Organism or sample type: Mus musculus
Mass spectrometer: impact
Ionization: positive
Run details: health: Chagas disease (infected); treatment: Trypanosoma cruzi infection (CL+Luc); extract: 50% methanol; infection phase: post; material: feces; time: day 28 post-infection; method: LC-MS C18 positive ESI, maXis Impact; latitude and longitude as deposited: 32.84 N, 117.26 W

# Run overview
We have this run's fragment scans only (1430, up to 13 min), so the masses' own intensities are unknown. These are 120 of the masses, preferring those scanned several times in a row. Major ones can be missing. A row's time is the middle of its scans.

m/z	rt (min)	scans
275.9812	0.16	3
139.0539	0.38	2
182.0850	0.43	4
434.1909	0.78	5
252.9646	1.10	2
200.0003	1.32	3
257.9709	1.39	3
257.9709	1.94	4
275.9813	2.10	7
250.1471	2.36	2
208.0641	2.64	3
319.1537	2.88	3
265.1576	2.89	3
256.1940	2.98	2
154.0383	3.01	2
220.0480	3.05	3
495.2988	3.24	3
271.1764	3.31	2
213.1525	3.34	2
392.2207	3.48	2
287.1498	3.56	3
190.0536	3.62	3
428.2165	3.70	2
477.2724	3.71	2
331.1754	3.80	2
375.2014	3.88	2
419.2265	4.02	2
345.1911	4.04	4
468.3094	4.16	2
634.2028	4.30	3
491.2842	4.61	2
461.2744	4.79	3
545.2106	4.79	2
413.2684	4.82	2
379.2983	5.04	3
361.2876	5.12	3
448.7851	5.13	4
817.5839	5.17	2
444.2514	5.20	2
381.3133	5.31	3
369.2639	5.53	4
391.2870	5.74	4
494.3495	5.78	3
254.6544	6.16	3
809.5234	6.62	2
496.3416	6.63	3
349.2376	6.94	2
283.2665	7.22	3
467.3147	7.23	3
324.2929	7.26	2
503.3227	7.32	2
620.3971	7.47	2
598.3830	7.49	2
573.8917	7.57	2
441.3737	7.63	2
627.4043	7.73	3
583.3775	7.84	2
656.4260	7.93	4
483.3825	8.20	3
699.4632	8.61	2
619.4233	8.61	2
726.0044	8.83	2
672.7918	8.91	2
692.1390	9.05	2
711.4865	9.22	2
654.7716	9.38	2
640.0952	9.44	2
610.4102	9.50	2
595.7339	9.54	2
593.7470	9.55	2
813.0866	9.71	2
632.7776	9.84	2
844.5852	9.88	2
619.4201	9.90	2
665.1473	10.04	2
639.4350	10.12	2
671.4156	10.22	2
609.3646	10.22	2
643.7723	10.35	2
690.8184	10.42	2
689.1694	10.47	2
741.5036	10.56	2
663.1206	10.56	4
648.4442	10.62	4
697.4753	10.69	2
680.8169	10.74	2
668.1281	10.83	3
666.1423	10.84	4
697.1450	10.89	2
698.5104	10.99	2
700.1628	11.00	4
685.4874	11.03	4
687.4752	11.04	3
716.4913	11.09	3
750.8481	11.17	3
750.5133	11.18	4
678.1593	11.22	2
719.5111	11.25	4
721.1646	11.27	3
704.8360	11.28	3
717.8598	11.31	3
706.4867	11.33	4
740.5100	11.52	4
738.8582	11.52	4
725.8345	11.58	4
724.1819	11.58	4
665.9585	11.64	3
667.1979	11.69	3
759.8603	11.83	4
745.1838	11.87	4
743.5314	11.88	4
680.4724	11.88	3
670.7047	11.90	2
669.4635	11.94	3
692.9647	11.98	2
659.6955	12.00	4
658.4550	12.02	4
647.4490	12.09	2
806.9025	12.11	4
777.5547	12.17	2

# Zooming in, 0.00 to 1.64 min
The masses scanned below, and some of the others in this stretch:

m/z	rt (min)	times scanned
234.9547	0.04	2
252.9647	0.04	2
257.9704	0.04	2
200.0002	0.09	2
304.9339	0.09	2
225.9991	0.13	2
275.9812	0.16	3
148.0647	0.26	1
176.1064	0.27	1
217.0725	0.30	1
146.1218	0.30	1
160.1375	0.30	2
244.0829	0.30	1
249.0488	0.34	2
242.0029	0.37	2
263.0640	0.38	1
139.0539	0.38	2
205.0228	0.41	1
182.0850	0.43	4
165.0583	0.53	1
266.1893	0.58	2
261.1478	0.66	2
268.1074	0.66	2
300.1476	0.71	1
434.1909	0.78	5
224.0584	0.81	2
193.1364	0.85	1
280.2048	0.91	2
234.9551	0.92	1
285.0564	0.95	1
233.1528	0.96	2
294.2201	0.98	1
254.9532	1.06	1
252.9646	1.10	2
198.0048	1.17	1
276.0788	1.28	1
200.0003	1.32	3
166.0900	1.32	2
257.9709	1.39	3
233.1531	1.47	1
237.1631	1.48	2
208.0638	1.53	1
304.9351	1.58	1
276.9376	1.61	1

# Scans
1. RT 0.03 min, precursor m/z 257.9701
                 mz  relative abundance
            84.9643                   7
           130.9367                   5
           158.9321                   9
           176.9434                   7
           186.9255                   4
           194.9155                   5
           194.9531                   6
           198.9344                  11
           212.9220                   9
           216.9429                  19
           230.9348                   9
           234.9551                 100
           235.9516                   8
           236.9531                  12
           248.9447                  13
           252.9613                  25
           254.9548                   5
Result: Likely inorganic or metal-containing ion.

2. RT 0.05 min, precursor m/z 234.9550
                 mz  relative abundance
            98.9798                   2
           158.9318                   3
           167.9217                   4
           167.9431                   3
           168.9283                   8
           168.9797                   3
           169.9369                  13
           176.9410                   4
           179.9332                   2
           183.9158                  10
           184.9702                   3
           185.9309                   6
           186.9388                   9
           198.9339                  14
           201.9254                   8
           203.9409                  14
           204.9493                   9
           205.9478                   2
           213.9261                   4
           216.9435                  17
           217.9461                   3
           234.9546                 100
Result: Likely inorganic or metal-containing ion.

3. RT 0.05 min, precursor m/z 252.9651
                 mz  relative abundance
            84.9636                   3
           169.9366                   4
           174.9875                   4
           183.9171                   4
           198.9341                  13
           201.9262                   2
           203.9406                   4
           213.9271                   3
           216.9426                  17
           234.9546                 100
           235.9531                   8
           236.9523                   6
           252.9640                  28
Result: Likely inorganic or metal-containing ion.

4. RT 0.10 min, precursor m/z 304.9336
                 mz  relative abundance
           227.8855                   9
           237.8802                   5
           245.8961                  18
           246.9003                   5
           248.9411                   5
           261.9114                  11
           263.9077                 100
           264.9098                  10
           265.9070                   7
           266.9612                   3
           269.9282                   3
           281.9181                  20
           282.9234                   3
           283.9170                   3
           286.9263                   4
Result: Likely inorganic or metal-containing ion.

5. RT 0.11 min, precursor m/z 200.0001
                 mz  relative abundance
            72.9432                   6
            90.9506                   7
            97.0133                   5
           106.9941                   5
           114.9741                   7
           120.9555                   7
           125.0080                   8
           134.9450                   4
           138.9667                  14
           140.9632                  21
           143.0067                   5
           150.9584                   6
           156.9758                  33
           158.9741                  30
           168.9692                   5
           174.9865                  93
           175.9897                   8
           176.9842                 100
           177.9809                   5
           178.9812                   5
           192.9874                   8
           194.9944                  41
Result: Likely inorganic or metal-containing ion.

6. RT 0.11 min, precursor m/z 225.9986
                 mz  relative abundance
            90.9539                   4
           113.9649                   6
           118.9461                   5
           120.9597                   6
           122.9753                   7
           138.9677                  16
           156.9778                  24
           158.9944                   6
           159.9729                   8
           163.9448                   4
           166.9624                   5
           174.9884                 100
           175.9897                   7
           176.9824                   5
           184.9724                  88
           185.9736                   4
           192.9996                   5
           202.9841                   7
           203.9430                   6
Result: Likely inorganic or metal-containing ion.

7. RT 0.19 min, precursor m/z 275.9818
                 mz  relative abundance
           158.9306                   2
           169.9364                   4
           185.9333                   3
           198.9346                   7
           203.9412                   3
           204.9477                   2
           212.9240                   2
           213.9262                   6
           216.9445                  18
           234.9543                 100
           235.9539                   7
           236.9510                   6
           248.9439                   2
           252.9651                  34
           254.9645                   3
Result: Likely inorganic or metal-containing ion.

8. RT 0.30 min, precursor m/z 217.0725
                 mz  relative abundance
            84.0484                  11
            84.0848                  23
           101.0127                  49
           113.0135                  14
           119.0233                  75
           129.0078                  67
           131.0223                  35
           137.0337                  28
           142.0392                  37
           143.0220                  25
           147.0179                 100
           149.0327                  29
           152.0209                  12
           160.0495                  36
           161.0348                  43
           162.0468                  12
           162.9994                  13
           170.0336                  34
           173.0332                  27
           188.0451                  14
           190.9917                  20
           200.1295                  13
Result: Reads as calcium adduct ion (CaC4H16N3O3Na+).

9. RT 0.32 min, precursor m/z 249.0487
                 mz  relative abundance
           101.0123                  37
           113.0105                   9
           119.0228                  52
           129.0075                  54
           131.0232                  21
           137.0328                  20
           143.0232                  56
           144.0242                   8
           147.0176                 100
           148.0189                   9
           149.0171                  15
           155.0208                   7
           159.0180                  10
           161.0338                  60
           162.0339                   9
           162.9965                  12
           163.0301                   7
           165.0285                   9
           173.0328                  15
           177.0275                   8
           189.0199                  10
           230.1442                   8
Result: Reads as calcium adduct ion (CaC11H14N2Cl+).

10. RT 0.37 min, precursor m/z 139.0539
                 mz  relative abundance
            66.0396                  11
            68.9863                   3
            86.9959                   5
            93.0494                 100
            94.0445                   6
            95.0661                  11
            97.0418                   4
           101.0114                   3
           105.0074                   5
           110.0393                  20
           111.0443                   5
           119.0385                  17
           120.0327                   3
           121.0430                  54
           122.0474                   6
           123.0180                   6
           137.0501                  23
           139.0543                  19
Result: Losses from the precursor: H2O to 121.0430, CH2O2 to 93.0494. Formula candidates: C3H11N2O2S+, score 0.56. Top candidate: [M+H]+ of C3H10N2O2S. Under C3H11N2O2S+: fragments: 121.0430 C3H9N2OS+, 93.0494 C2H9N2S+.

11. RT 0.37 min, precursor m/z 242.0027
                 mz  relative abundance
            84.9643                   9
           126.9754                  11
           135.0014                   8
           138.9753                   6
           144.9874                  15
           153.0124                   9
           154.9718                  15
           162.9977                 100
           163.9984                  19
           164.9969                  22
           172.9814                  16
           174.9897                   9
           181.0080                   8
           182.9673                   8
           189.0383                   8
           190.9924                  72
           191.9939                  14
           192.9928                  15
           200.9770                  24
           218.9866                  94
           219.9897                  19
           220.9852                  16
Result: Likely inorganic or metal-containing ion.

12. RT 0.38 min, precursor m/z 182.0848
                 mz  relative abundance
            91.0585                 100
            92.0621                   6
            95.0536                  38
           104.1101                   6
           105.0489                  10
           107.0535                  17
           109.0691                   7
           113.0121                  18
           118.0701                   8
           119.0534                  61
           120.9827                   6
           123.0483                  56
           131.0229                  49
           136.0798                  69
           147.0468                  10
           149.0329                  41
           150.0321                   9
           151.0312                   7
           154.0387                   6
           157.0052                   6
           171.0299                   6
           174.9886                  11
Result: Losses from the precursor: H2O + NH3 to 147.0468, CH2O2 to 136.0798, C2H5NO2 to 107.0535. Formula candidates: C6H16NO3S+, score 0.38.

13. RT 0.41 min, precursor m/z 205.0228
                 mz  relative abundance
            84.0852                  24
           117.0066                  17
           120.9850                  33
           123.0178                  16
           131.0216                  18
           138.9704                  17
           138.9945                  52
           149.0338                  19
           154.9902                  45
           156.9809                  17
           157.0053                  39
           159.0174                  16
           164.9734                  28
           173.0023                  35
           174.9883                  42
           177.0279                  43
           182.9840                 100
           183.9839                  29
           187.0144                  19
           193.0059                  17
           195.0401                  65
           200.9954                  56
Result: Reads as iron adduct ion (FeC6H15NOS+).

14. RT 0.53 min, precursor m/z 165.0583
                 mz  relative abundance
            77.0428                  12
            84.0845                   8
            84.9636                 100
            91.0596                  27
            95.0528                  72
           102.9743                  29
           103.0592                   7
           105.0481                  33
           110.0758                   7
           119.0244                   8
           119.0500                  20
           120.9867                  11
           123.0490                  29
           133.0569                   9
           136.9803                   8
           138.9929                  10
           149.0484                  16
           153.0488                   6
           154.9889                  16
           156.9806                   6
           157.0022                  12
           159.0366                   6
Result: Likely inorganic or metal-containing ion. A better scan would help confirm this.

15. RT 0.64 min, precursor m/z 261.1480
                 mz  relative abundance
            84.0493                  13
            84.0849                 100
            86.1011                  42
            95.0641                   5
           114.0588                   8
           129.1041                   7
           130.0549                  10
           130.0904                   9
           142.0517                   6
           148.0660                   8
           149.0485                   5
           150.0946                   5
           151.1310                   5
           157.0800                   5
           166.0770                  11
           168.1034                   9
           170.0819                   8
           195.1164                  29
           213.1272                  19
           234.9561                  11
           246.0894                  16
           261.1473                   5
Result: Ion formula probably C11H21N2O5+. A better scan would help confirm this. Some main peaks are unassigned, so the spectrum may be mixed.

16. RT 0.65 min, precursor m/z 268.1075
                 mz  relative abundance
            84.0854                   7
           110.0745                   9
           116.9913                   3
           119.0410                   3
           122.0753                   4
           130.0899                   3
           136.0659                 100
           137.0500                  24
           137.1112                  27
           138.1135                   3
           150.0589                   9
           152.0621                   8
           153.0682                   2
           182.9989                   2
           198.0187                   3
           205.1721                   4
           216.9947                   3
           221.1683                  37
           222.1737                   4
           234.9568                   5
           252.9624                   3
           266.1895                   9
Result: Ion formula probably C10H14N5O4+. A better scan would help confirm this. Some main peaks are unassigned, so the spectrum may be mixed.

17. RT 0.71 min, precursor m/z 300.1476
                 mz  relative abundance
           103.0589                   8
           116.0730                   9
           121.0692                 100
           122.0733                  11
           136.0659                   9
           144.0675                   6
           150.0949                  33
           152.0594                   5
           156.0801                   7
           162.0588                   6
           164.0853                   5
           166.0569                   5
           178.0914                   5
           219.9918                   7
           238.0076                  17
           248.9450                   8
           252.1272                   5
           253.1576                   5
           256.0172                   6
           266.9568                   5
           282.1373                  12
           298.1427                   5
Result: Ion formula probably C14H22NO6+. A better scan would help confirm this.

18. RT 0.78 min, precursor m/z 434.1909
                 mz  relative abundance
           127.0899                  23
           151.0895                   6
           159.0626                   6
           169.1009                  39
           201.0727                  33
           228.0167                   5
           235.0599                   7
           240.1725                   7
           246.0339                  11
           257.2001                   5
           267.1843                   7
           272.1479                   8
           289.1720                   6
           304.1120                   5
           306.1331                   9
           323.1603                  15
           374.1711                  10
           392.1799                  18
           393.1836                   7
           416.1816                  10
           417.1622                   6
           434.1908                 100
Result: C17H32N5O4S2+; most likely C17H31N5O4S2 as [M+H]+. No structure assigned.
Annotated peaks:
169.1009: C13H13+
240.1725: C12H22N3O2+
267.1843: C13H23N4O2+
289.1720: C12H25N4O2S+
306.1331: C12H24N3O2S2+
374.1711: C15H28N5O2S2+ loss of C2H4O2
392.1799: C15H30N5O3S2+ loss of C2H2O
416.1816: C17H30N5O3S2+ loss of H2O
417.1622: C17H29N4O4S2+ loss of NH3
434.1908: C17H32N5O4S2+ (precursor)

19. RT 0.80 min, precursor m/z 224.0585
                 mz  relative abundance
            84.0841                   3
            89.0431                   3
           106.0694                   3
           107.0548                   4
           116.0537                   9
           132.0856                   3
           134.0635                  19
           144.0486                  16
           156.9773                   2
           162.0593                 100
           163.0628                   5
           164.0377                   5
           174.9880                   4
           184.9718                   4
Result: Ion formula probably C7H14NO5S+. This ion alone may not settle the call.
Annotated peaks:
116.0537: C5H10NS+
134.0635: C5H12NOS+ loss of C2H2O4
144.0486: C6H10NOS+ loss of CH4O4
162.0593: C6H12NO2S+ loss of CH2O3
164.0377: C5H10NO3S+ loss of C2H4O2

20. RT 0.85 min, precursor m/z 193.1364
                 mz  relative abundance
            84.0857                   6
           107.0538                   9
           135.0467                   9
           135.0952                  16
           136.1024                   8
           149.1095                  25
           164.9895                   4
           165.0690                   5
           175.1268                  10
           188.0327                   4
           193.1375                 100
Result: Formula candidates: C9H22O2P+, score 0.84. Top candidate: [M+H]+ of C9H21O2P.

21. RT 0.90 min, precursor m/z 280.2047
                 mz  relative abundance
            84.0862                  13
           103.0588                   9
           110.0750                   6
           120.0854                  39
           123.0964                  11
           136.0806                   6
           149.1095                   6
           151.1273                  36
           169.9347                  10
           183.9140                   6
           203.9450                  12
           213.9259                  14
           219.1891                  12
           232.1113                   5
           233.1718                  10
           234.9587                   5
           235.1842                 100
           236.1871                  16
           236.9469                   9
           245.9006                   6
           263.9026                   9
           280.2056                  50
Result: Ion formula probably C15H26N3O2+. A better scan would help confirm this. Some main peaks are unassigned, so the spectrum may be mixed.

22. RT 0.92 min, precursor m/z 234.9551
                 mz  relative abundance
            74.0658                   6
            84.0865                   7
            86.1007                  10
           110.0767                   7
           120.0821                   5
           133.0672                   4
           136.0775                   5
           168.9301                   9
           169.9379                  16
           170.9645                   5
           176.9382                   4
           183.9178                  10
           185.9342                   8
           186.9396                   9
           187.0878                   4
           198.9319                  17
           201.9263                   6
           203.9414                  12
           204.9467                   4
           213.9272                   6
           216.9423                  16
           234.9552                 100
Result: Likely inorganic or metal-containing ion.

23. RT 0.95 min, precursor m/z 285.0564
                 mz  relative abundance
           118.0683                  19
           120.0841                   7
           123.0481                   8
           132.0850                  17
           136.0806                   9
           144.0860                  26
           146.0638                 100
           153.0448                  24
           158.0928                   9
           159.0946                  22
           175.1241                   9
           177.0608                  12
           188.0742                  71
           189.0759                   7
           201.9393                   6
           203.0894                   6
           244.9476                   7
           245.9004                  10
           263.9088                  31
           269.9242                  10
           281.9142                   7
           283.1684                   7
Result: Ion formula C11H13N2O5S+; adduct and structure open. Some main peaks are unassigned, so the spectrum may be mixed.

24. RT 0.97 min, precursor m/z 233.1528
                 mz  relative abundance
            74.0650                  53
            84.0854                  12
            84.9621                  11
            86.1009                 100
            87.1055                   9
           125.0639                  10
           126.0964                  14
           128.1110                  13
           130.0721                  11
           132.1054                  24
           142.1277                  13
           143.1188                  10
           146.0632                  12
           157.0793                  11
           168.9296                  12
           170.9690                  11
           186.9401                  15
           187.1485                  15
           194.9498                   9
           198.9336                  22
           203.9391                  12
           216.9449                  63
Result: Ion formula probably C10H21N2O4+. A better scan would help confirm this. Some main peaks are unassigned, so the spectrum may be mixed.

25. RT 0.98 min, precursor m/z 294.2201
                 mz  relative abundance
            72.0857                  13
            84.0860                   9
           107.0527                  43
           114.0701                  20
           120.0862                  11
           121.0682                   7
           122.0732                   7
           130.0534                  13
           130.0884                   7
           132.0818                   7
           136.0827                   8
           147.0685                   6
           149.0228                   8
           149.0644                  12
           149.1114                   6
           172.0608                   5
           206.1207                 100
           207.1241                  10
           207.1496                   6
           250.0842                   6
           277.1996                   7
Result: Ion formula probably C16H28N3O2+. A better scan would help confirm this. Some main peaks are unassigned, so the spectrum may be mixed.

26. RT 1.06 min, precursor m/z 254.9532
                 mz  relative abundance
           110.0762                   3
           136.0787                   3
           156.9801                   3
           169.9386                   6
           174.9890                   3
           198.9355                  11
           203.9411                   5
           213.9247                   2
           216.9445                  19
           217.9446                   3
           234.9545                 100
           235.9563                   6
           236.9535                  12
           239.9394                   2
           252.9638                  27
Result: Likely inorganic or metal-containing ion.

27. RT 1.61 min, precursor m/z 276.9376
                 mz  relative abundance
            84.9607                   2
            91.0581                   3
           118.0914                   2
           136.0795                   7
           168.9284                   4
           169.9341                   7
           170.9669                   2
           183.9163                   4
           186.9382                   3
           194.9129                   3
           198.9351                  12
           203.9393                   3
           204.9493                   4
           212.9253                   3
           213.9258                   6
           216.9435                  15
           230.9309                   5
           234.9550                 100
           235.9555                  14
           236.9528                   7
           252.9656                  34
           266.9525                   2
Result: Likely inorganic or metal-containing ion.

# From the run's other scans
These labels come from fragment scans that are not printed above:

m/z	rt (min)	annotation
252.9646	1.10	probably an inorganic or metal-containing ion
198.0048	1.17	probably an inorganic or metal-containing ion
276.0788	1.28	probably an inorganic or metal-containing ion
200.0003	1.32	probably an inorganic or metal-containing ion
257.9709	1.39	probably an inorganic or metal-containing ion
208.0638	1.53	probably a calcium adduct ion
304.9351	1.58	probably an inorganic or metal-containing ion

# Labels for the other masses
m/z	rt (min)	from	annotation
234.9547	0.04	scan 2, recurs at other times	probably an inorganic or metal-containing ion (perhaps background, or a peak's tail)
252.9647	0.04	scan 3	probably an inorganic or metal-containing ion
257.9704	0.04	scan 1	probably an inorganic or metal-containing ion
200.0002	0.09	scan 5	probably an inorganic or metal-containing ion
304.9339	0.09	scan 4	probably an inorganic or metal-containing ion
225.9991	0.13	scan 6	probably an inorganic or metal-containing ion
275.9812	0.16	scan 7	probably an inorganic or metal-containing ion
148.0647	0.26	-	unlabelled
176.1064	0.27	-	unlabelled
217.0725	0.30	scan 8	probably a calcium adduct ion
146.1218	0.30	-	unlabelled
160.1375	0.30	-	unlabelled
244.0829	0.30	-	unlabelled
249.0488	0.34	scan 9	probably a calcium adduct ion
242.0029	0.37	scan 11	probably an inorganic or metal-containing ion
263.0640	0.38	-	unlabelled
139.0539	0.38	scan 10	unlabelled
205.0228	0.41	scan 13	probably an iron adduct ion
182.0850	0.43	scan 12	unlabelled
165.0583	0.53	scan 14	probably an inorganic or metal-containing ion
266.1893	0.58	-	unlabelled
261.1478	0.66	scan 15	tentatively C11H21N2O5+ (the spectrum may be mixed)
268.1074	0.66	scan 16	tentatively C10H14N5O4+ (the spectrum may be mixed)
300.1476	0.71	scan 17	tentatively C14H22NO6+
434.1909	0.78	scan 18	probably C17H31N5O4S2 [M+H]+
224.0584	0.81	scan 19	tentatively C7H14NO5S+
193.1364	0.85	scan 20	unlabelled
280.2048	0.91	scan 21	tentatively C15H26N3O2+ (the spectrum may be mixed)
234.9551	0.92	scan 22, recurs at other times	probably an inorganic or metal-containing ion (perhaps background, or a peak's tail)
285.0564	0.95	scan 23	probably C11H13N2O5S+ (the spectrum may be mixed)
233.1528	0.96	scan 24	tentatively C10H21N2O4+ (the spectrum may be mixed)
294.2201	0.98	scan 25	tentatively C16H28N3O2+ (the spectrum may be mixed)
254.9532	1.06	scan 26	probably an inorganic or metal-containing ion
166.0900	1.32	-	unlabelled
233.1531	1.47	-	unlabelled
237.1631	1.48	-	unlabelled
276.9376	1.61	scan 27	probably an inorganic or metal-containing ion